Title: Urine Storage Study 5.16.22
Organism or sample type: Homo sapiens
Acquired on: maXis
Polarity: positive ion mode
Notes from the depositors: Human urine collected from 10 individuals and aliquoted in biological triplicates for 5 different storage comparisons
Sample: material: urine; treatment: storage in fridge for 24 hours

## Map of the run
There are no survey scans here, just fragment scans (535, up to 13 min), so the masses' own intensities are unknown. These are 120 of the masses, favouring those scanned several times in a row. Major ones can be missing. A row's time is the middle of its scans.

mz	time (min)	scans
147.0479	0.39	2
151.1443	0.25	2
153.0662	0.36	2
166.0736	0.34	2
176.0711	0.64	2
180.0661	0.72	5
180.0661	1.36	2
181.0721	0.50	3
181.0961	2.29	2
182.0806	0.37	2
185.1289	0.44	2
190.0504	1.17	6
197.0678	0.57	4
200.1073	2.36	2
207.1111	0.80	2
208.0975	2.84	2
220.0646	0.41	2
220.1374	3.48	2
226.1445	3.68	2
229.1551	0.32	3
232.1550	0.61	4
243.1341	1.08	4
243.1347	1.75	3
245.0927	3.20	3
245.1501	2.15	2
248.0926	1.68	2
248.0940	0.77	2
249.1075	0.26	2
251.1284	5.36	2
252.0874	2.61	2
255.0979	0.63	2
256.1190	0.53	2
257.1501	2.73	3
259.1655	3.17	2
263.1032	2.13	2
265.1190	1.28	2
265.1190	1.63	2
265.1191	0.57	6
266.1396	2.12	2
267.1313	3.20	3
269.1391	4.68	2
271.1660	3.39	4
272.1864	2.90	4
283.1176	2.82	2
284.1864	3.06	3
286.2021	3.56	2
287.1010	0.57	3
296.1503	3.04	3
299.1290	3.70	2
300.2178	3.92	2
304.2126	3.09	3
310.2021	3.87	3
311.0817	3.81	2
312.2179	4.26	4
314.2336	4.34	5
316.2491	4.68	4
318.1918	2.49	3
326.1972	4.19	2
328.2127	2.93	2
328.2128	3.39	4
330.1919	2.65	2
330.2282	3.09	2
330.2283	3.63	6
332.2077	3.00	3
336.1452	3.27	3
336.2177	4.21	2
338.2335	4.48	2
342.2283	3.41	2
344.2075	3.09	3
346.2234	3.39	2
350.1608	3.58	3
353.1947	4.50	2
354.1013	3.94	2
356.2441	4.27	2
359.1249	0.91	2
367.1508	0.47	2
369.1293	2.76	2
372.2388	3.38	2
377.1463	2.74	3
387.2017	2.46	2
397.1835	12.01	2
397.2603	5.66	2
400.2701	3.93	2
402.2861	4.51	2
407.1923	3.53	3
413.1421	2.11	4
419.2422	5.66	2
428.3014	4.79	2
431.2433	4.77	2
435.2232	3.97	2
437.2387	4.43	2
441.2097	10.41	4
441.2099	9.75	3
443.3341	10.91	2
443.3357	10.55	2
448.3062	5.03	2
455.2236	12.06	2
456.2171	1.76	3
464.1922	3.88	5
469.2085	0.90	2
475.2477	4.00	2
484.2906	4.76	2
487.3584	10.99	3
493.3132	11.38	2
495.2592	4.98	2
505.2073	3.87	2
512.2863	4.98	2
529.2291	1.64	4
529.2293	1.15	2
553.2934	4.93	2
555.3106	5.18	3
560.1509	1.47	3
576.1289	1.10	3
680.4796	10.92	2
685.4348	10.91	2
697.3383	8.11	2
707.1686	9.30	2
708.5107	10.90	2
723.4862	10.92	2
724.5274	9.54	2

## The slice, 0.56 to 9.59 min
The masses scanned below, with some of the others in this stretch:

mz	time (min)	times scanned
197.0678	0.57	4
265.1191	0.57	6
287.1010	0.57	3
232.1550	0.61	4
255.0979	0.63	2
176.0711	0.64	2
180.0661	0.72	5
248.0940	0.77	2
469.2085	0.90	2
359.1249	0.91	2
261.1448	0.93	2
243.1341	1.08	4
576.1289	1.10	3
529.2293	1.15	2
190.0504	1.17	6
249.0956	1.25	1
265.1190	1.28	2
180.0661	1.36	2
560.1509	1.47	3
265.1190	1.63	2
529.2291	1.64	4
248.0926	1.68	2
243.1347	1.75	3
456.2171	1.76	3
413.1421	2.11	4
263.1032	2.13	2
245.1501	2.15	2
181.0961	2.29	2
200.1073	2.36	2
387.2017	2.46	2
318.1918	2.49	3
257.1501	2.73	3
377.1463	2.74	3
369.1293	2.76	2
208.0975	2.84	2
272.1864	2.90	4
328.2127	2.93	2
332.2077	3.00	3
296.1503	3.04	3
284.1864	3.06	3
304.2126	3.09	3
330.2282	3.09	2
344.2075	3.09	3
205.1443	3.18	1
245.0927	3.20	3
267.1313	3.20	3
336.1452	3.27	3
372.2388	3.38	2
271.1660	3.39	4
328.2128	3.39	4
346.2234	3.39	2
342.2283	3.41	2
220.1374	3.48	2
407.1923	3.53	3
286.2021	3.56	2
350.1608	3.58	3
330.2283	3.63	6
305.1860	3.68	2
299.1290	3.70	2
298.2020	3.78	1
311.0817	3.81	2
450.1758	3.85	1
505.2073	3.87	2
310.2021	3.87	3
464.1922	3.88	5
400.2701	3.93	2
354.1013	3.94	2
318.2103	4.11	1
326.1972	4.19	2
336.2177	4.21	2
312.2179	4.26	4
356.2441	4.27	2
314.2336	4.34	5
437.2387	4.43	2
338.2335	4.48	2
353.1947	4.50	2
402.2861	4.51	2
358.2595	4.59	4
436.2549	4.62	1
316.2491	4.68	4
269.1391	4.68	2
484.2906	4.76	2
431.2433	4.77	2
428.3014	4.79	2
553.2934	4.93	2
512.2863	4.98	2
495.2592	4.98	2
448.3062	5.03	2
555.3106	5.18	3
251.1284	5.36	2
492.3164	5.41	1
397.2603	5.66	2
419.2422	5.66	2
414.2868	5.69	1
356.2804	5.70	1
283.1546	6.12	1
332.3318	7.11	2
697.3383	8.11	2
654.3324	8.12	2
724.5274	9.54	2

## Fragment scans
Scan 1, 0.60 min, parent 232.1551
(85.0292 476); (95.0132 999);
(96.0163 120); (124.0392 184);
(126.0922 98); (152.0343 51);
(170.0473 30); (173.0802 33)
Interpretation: acylcarnitine; CAR 4:0; C11H21NO4; [M+H]+.
Peaks: 85.0292: C4H5O2+; 95.0132: C5H3O2+; 124.0392: C6H6NO2+; 126.0922: C7H12NO+

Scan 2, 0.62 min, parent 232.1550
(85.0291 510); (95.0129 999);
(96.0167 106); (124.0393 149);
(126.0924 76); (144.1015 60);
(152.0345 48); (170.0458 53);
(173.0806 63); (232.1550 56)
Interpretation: acylcarnitine; CAR 4:0; C11H21NO4; [M+H]+. The spectrum gives chain length, not branching or attachment site.
Peaks: 85.0291: C4H5O2+; 95.0129: C5H3O2+; 124.0393: C6H6NO2+; 126.0924: C7H12NO+; 144.1015: C7H14NO2+ loss of C4H8O2; 173.0806: C8H13O4+ loss of C3H9N; 232.1550: C11H22NO4+ precursor

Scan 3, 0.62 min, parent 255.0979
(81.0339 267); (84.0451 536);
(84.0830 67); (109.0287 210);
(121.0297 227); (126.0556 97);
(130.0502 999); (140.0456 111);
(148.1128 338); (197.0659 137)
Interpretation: Composition C11H15N2O5+; not identified further. (p = 0.98). Class: Carboxylic acids and derivatives.
Peaks: 81.0339: C5H5O+; 84.0451: C4H6NO+; 109.0287: C6H5O2+; 121.0297: C7H5O2+; 126.0556: C6H8NO2+; 130.0502: C5H8NO3+; 148.1128: C10H14N+

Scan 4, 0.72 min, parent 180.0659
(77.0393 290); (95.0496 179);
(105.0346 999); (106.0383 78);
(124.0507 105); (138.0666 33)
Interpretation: Composition C9H10NO3+; not identified further. (p = 1.00). Class: Benzene and substituted derivatives.
Peaks: 77.0393: C6H5+; 95.0496: C6H7O+ loss of C3H3NO2; 105.0346: C7H5O+ loss of C2H5NO2

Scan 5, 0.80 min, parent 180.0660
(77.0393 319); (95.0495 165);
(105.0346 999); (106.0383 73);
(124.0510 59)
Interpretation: Composition C9H10NO3+; not identified further. (p = 1.00). Class: Benzene and substituted derivatives.
Peaks: 77.0393: C6H5+; 95.0495: C6H7O+ loss of C3H3NO2; 105.0346: C7H5O+ loss of C2H5NO2

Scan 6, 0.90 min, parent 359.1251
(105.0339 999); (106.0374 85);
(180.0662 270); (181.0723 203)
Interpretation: Composition C18H19N2O6+; not identified further. (p = 1.00).
Peaks: 105.0339: C7H5O+; 180.0662: C9H10NO3+; 181.0723: C6H13O6+

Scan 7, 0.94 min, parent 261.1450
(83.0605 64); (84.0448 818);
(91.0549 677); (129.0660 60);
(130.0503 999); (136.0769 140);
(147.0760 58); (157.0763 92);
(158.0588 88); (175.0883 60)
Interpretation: C11H21N2O5+; most likely C11H20N2O5 as [M+H]+. No structure assigned. (p = 0.95). Class: Carboxylic acids and derivatives.
Peaks: 83.0605: C4H7N2+; 84.0448: C4H6NO+; 91.0549: C7H7+; 129.0660: C5H9N2O2+; 130.0503: C5H8NO3+; 136.0769: C8H10NO+; 147.0760: C5H11N2O3+; 157.0763: C10H9N2+

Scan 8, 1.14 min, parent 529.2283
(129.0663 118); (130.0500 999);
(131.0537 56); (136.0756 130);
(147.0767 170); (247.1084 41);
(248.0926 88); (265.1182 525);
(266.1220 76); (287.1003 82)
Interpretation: Composition C26H33N4O8+; not identified further. (p = 1.00). Class: Carboxylic acids and derivatives.
Peaks: 129.0663: C5H9N2O2+; 130.0500: C5H8NO3+; 136.0756: C8H10NO+; 147.0767: C5H11N2O3+; 247.1084: C13H15N2O3+; 248.0926: C13H14NO4+; 265.1182: C13H17N2O4+; 287.1003: C10H15N4O6+

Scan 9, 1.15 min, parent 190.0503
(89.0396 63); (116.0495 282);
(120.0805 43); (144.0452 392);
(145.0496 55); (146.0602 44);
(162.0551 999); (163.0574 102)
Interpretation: Formula C10H7NO3, ion [M+H]+. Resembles Kynurenic acid (O=C(O)c1cc(=O)c2ccccc2[nH]1) but not peak for peak; possibly an isomer. The spectrum does not separate it from 1-oxo-1,2-dihydroisoquinoline-3-carboxylic acid (O=C(O)c1cc2ccccc2c(=O)[nH]1).
Peaks: 89.0396: C7H5+; 116.0495: C8H6N+ loss of C2H2O3; 144.0452: C9H6NO+ loss of CH2O2; 162.0551: C9H8NO2+ loss of CO

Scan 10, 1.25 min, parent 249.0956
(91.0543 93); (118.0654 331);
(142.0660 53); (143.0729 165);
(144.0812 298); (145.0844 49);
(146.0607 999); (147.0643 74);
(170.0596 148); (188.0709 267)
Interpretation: Ion formula probably C13H14NO4+. The selected precursor is its M+1 isotope peak. (p = 0.85)

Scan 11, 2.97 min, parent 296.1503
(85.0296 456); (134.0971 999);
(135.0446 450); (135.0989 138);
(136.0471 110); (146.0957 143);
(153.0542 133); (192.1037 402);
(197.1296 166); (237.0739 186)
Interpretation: C15H22NO5+; most likely C15H21NO5 as [M+H]+. No structure assigned. This scan alone may not settle the call. (p = 0.74).
Peaks: 85.0296: C4H5O2+; 134.0971: C9H12N+; 135.0446: C8H7O2+; 153.0542: C8H9O3+

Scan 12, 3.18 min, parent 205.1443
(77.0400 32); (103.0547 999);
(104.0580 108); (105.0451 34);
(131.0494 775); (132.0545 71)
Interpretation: C10H21O4+; most likely C10H20O4 as [M+H]+. No structure assigned. (p = 0.72).
Peaks: 103.0547: C8H7+

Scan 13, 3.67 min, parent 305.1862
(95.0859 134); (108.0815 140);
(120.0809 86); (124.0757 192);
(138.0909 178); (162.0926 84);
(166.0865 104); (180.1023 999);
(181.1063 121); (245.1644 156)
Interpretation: Composition C17H25N2O3+; not identified further. (p = 0.98).
Peaks: 95.0859: C7H11+; 108.0815: C7H10N+; 120.0809: C8H10N+; 124.0757: C7H10NO+; 138.0909: C8H12NO+; 162.0926: C10H12NO+; 166.0865: C9H12NO2+; 180.1023: C10H14NO2+

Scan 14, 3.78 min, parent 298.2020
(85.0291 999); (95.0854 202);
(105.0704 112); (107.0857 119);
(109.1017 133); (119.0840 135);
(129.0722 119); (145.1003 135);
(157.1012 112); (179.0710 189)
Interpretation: Composition C16H28NO4+; not identified further. (p = 0.98).
Peaks: 85.0291: C4H5O2+; 95.0854: C7H11+; 105.0704: C8H9+; 107.0857: C8H11+; 109.1017: C8H13+; 157.1012: C12H13+

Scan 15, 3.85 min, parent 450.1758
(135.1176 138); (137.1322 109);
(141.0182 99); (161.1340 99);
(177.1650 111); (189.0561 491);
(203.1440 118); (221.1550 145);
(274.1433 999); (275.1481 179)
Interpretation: C22H28NO9+; most likely C22H27NO9 as [M+H]+. No structure assigned. (p = 0.94).
Candidates for C22H27NO9 [M+H]+, with the chance of each: O=C(O)C1OC(Oc2cc(C=CC=CC(=O)N3CCCCC3)ccc2O)C(O)C(O)C1O, p=19%; O=C(O)C1OC(Oc2ccc(C=CC=CC(=O)N3CCCCC3)cc2O)C(O)C(O)C1O (in silico), p=7%; none of these, p=74%
Peaks: 135.1176: C10H15+; 137.1322: C10H17+; 141.0182: C6H5O4+; 177.1650: C13H21+; 189.0561: C11H9O3+; 203.1440: C14H19O+; 221.1550: C14H21O2+; 274.1433: C16H20NO3+

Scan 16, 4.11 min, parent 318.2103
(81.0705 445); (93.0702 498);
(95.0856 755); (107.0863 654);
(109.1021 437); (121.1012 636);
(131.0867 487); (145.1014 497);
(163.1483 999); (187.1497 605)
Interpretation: Ion formula probably C16H32NO3S+. (p = 0.50).
Peaks: 81.0705: C6H9+; 93.0702: C7H9+; 95.0856: C7H11+; 107.0863: C8H11+; 109.1021: C8H13+; 121.1012: C9H13+; 131.0867: C10H11+; 145.1014: C11H13+; 163.1483: C12H19+; 187.1497: C14H19+

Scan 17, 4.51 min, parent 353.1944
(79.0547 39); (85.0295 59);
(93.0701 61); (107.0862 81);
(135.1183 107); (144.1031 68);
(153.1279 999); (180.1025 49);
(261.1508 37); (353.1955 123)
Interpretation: Ion formula probably C17H30NaO6+. This spectrum alone may not be enough to confirm it. (p = 0.61).
Peaks: 85.0295: C4H5O2+; 93.0701: C7H9+; 107.0862: C8H11+; 135.1183: C10H15+; 153.1279: C10H17O+; 353.1955: C17H30NaO6+ precursor

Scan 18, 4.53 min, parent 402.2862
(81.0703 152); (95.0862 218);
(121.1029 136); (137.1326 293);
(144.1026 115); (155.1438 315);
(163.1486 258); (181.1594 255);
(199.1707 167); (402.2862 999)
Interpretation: C21H40NO6+; most likely C21H39NO6 as [M+H]+. No structure assigned. (p = 0.88).
Peaks: 81.0703: C6H9+; 95.0862: C7H11+; 137.1326: C10H17+; 144.1026: C7H14NO2+; 155.1438: C10H19O+; 163.1486: C12H19+; 181.1594: C12H21O+; 199.1707: C12H23O2+; 402.2862: C21H40NO6+ precursor

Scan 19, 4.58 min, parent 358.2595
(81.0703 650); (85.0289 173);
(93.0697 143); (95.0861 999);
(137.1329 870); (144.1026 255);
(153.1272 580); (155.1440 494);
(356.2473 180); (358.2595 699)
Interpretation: C19H36NO5+; most likely C19H35NO5 as [M+H]+. No structure assigned. (p = 0.74).
Peaks: 81.0703: C6H9+; 85.0289: C4H5O2+; 93.0697: C7H9+; 95.0861: C7H11+; 137.1329: C10H17+; 144.1026: C7H14NO2+; 153.1272: C10H17O+; 155.1440: C10H19O+; 358.2595: C19H36NO5+ precursor

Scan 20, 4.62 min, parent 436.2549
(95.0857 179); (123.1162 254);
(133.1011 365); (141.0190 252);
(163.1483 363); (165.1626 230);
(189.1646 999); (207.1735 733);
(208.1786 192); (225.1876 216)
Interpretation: Ion formula probably C20H38NO9+. This ion alone may not settle the call. (p = 0.59).
Peaks: 95.0857: C7H11+; 133.1011: C10H13+; 141.0190: C6H5O4+; 163.1483: C12H19+; 189.1646: C14H21+

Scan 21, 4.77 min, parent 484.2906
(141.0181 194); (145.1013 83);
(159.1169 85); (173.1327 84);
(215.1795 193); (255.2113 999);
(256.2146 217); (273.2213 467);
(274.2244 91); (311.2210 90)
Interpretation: [M+NH4]+ of C25H38O8; probably Androsterone glucuronide, CC12CCC3C(CCC4CC(OC5OC(C(=O)O)C(O)C(O)C5O)CCC43C)C1CCC2=O or a near isomer. (p = 0.73). Class: Steroids and steroid derivatives.
Peaks: 141.0181: C6H5O4+; 145.1013: C11H13+; 159.1169: C12H15+; 173.1327: C13H17+; 215.1795: C16H23+; 255.2113: C19H27+; 273.2213: C19H29O+

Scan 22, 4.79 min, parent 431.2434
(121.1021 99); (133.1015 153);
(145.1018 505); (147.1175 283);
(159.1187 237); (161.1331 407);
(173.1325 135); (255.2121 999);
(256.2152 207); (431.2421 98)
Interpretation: Comes out with scan 21, and the two masses fit one molecule, C25H38O8, as [M+NH4]+ there and [M+H-2H2O]+ here. [M+H-2H2O]+ of C25H38O8; probably Androsterone glucuronide, CC12CCC3C(CCC4CC(OC5OC(C(=O)O)C(O)C(O)C5O)CCC43C)C1CCC2=O or a near isomer. (p = 0.81). Class: Steroids and steroid derivatives.
Peaks: 121.1021: C9H13+; 133.1015: C10H13+; 145.1018: C11H13+; 147.1175: C11H15+; 161.1331: C12H17+; 173.1325: C13H17+; 255.2121: C19H27+; 431.2421: C25H35O6+ precursor

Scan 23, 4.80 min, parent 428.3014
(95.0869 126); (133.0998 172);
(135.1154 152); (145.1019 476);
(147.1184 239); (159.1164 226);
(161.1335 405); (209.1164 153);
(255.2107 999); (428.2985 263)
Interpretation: Small ions: 161.1335 C12H17+, 145.1019 C11H13+. No confident formula. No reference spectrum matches.

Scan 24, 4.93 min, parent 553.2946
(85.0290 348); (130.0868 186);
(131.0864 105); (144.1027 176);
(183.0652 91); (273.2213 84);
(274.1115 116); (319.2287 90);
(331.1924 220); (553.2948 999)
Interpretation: Small ions: 144.1027 C7H14NO2+, 131.0864 C10H11+, 130.0868 C6H12NO2+, 85.0290 C4H5O2+. No confident formula. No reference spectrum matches.

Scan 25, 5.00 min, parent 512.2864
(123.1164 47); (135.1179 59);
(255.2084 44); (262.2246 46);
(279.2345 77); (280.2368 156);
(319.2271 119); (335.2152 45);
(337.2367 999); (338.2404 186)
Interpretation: Ion formula probably C26H42NO9+. This scan alone may not settle the call.

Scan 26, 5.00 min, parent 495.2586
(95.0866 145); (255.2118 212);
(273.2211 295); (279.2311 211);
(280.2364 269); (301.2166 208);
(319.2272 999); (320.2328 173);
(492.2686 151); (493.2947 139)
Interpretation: Losses from the precursor: C6H8O6 to 319.2272. Small ions: 95.0866 C7H11+. No confident formula. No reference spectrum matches.

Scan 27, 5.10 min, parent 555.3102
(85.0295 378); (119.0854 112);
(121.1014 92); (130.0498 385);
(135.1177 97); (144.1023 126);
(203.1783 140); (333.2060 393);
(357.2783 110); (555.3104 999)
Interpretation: Small ions: 144.1023 C7H14NO2+, 135.1177 C10H15+, 130.0498 C5H8NO3+, 121.1014 C9H13+, 119.0854 C9H11+, 85.0295 C4H5O2+. No confident formula. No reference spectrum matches.

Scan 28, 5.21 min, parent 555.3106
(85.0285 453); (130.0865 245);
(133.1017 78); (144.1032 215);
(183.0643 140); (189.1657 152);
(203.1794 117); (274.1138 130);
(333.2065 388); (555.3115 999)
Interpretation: Small ions: 133.1017 C10H13+, 85.0285 C4H5O2+. No confident formula. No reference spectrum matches.

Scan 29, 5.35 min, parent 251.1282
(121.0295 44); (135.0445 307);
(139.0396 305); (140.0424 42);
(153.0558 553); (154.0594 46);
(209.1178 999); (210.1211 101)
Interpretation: C14H19O4+; most likely C14H18O4 as [M+H]+. No structure assigned. (p = 0.79).
Peaks: 121.0295: C7H5O2+; 135.0445: C8H7O2+; 139.0396: C7H7O3+; 153.0558: C8H9O3+ loss of C6H10O; 209.1178: C12H17O3+ loss of C2H2O

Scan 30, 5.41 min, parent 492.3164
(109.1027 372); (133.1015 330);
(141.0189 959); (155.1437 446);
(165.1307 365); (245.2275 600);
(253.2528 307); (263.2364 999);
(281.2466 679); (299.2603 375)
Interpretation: C24H46NO9+; most likely C24H42O9 as [M+NH4]+. No structure assigned. (p = 0.91). Class: Fatty Acyls.
Candidates for C24H42O9 [M+NH4]+, with the chance of each: CCCCCCC(CC=CCCCCCCCC(=O)O)OC1OC(C(=O)O)C(O)C(O)C1O (in silico), p=8%; CCCCCCCCC=CC(CCCCCCC(=O)O)OC1OC(C(=O)O)C(O)C(O)C1O (in silico), p=3%; none of these, p=89%
Peaks: 133.1015: C10H13+; 141.0189: C6H5O4+; 155.1437: C10H19O+; 245.2275: C18H29+; 253.2528: C17H33O+; 299.2603: C18H35O3+

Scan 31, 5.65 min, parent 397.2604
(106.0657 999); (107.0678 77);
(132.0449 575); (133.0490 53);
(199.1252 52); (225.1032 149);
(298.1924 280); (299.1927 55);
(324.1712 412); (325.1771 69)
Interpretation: [M+H]+ of C23H32N4O2; best candidate, uncertain: CCCCNC(=O)Nc1ccc(Cc2ccc(NC(=O)NCCCC)cc2)cc1. (p = 0.52). Class: Benzene and substituted derivatives.
Candidates for C23H32N4O2 [M+H]+, with the chance of each: CCCCNC(=O)Nc1ccc(Cc2ccc(NC(=O)NCCCC)cc2)cc1, p=52%; CC(C)CNC(=O)Nc1ccc(Cc2ccc(NC(=O)NCC(C)C)cc2)cc1, p=13%; none of these, p=35%
Peaks: 106.0657: C7H8N+; 132.0449: C8H6NO+; 225.1032: C14H13N2O+; 298.1924: C18H24N3O+ loss of C5H9NO; 324.1712: C19H22N3O2+ loss of C4H11N

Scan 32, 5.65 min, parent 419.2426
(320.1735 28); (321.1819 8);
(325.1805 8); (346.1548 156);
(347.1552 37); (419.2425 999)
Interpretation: Elutes with scan 31, and together they fit one molecule, C23H32N4O2, as [M+H]+ there and [M+Na]+ here. So this ion is probably C23H32N4NaO2+.
Peaks: 320.1735: C18H23N3NaO+ loss of C5H9NO; 346.1548: C19H21N3NaO2+ loss of C4H11N; 419.2425: C23H32N4NaO2+ precursor

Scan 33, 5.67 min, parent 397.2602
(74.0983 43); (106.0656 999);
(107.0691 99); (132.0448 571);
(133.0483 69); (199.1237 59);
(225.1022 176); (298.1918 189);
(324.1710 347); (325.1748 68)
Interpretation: [M+H]+ of C23H32N4O2; best candidate, uncertain: CCCCNC(=O)Nc1ccc(Cc2ccc(NC(=O)NCCCC)cc2)cc1. (p = 0.52). Class: Benzene and substituted derivatives.
Candidates for C23H32N4O2 [M+H]+, with the chance of each: CCCCNC(=O)Nc1ccc(Cc2ccc(NC(=O)NCCCC)cc2)cc1, p=52%; CC(C)CNC(=O)Nc1ccc(Cc2ccc(NC(=O)NCC(C)C)cc2)cc1, p=13%; none of these, p=35%
Peaks: 106.0656: C7H8N+; 132.0448: C8H6NO+; 199.1237: C13H15N2+; 225.1022: C14H13N2O+; 298.1918: C18H24N3O+ loss of C5H9NO; 324.1710: C19H22N3O2+ loss of C4H11N

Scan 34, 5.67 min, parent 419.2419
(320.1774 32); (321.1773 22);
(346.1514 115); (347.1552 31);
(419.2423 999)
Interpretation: Elutes with scan 31, and the two masses fit one molecule, C23H32N4O2, as [M+H]+ there and [M+Na]+ here. That would make the ion C23H32N4NaO2+.

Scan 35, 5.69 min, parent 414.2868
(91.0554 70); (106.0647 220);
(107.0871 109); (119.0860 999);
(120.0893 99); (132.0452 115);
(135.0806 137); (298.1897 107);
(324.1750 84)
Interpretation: Elutes with scan 31, and the two masses fit one molecule, C23H32N4O2, as [M+H]+ there and [M+NH4]+ here. That would make the ion C23H36N5O2+.
Peaks: 91.0554: C7H7+; 106.0647: C7H8N+; 119.0860: C9H11+; 132.0452: C8H6NO+; 135.0806: C9H11O+

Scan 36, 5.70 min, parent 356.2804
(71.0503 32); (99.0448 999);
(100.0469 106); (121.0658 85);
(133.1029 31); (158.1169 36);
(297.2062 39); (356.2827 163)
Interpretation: Composition C20H38NO4+; not identified further. (p = 0.95).
Peaks: 99.0448: C5H7O2+; 121.0658: C8H9O+; 356.2827: C20H38NO4+ precursor

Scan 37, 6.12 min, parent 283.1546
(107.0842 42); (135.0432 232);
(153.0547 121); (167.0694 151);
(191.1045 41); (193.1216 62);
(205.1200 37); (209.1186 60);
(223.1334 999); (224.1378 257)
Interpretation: Composition C15H23O5+; not identified further. This ion alone may not settle the call. (p = 0.92).
Peaks: 153.0547: C8H9O3+; 209.1186: C12H17O3+ loss of C3H6O2; 223.1334: C13H19O3+ loss of C2H4O2

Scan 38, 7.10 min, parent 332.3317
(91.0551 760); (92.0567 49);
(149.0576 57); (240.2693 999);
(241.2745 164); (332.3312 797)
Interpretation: Composition C23H42N+; not identified further. (p = 1.00). Class: Benzene and substituted derivatives.
Peaks: 91.0551: C7H7+; 240.2693: C16H34N+ loss of C7H8; 332.3312: C23H42N+ precursor

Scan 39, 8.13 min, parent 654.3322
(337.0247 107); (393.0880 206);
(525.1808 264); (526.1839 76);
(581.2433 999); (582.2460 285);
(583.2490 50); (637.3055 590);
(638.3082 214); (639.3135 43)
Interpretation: Losses from the precursor: NH3 to 637.3055. Formula candidates: C31H53NNaO10S+ 0.09. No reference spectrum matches.

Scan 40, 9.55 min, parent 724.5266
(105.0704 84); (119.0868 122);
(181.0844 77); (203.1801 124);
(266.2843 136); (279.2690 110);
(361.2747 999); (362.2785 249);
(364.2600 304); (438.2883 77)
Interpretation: Composition C41H75NO7P+; not identified further. (p = 1.00). Class: Glycerophospholipids.
Peaks: 105.0704: C8H9+; 119.0868: C9H11+; 203.1801: C15H23+; 266.2843: C18H36N+; 279.2690: C19H35O+; 361.2747: C23H37O3+

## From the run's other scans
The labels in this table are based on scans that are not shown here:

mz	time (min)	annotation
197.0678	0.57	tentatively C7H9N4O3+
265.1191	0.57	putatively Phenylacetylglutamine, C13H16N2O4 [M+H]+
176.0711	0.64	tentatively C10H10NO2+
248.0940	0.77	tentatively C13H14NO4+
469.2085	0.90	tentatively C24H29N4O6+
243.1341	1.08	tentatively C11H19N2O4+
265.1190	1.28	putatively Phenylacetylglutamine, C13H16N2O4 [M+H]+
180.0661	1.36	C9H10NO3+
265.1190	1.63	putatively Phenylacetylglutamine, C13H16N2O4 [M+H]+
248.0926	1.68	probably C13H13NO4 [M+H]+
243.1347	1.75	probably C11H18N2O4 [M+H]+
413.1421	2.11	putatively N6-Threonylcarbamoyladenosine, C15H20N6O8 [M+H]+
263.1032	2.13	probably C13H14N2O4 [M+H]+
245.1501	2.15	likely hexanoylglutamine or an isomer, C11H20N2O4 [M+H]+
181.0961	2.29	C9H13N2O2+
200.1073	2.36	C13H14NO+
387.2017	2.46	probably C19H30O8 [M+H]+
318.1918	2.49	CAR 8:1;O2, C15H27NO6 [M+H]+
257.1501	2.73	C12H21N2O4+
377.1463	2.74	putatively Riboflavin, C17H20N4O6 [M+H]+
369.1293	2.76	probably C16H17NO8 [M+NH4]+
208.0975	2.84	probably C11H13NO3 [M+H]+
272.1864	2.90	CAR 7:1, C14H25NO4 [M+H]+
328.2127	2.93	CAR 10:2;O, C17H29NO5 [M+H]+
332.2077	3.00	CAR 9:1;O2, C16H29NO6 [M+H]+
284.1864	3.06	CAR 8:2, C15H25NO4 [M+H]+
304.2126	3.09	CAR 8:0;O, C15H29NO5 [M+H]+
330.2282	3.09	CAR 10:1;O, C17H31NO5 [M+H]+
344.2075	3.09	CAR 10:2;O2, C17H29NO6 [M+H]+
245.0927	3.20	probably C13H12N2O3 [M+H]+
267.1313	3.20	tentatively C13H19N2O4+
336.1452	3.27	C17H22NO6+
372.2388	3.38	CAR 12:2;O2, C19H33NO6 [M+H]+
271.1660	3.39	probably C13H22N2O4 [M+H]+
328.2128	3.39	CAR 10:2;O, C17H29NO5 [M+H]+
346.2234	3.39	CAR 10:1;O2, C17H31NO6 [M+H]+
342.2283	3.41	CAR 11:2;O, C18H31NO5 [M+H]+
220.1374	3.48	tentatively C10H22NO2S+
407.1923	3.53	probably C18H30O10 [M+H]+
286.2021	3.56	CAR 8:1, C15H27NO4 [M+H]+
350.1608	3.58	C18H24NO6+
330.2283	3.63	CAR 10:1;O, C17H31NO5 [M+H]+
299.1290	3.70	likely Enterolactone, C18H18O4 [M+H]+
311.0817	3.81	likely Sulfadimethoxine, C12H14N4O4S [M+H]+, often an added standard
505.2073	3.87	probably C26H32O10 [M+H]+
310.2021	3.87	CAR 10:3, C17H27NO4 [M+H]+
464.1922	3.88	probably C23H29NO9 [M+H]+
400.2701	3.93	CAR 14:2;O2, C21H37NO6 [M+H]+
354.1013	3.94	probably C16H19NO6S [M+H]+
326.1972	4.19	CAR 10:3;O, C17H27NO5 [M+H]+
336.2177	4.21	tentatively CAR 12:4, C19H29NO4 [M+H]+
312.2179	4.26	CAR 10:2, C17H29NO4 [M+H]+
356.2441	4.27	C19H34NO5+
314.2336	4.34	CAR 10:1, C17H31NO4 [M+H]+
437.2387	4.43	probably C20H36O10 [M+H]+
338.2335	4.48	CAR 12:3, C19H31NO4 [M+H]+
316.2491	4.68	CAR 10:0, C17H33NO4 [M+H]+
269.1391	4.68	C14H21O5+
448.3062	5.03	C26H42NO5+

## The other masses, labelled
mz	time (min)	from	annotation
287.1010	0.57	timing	probably [M+Na]+ of the molecule that gives 265.1191 (putatively Phenylacetylglutamine)
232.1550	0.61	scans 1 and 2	CAR 4:0, C11H21NO4 [M+H]+
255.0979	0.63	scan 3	C11H15N2O5+
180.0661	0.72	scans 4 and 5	C9H10NO3+
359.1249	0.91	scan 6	C18H19N2O6+
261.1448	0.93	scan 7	probably C11H20N2O5 [M+H]+
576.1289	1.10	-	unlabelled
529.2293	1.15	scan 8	C26H33N4O8+
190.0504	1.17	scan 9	tentatively Kynurenic acid or an isomer, C10H7NO3 [M+H]+
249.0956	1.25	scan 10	perhaps an isotope peak of C13H14NO4+
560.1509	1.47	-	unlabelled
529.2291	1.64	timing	probably [2M+H]+ of the molecule that gives 265.1190 (putatively Phenylacetylglutamine)
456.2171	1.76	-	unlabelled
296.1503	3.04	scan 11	probably C15H21NO5 [M+H]+
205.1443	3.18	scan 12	probably C10H20O4 [M+H]+
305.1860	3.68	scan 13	C17H25N2O3+
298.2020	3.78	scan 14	C16H28NO4+
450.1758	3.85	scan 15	probably C22H27NO9 [M+H]+
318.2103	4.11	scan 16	tentatively C16H32NO3S+
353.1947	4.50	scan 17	tentatively C17H30NaO6+
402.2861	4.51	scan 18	probably C21H39NO6 [M+H]+
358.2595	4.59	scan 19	probably C19H35NO5 [M+H]+
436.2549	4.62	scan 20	tentatively C20H38NO9+
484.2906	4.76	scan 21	likely Androsterone glucuronide or an isomer, C25H38O8 [M+NH4]+
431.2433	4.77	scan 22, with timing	probably [M+H-2H2O]+ of the molecule that gives 484.2906 (likely Androsterone glucuronide or an isomer)
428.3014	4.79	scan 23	unlabelled
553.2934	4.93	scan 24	unlabelled
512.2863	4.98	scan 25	tentatively C26H42NO9+
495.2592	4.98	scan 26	unlabelled
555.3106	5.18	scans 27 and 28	unlabelled
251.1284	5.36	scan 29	probably C14H18O4 [M+H]+
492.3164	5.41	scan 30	probably C24H42O9 [M+NH4]+
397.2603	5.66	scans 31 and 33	tentatively CCCCNC(=O)Nc1ccc(Cc2ccc(NC(=O)NCCCC)cc2)cc1, C23H32N4O2 [M+H]+, usually a lab contaminant
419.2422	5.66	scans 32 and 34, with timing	probably [M+Na]+ of the molecule that gives 397.2603 (tentatively CCCCNC(=O)Nc1ccc(Cc2ccc(NC(=O)NCCCC)cc2)cc1), usually a lab contaminant
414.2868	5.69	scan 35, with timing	probably [M+NH4]+ of the molecule that gives 397.2603 (tentatively CCCCNC(=O)Nc1ccc(Cc2ccc(NC(=O)NCCCC)cc2)cc1), usually a lab contaminant
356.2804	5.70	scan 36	C20H38NO4+
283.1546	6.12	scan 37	probably C15H23O5+
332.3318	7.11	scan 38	C23H42N+
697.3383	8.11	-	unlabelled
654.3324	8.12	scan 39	unlabelled
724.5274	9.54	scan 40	C41H75NO7P+

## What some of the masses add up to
- At 0.57 min, 2 masses probably come from one molecule, putatively Phenylacetylglutamine (C13H16N2O4): 265.1191 [M+H]+ and 287.1010 [M+Na]+.
- At 1.63 min, 2 masses probably come from one molecule, putatively Phenylacetylglutamine (C13H16N2O4): 265.1190 [M+H]+ and 529.2291 [2M+H]+.
- At 4.76 min, 2 masses probably come from one molecule, likely Androsterone glucuronide or an isomer (C25H38O8): 484.2906 [M+NH4]+ and 431.2433 [M+H-2H2O]+.
- At 5.66 min, 3 masses probably come from one molecule, tentatively CCCCNC(=O)Nc1ccc(Cc2ccc(NC(=O)NCCCC)cc2)cc1 (C23H32N4O2), usually a lab contaminant: 397.2603 [M+H]+, 419.2422 [M+Na]+ and 414.2868 [M+NH4]+.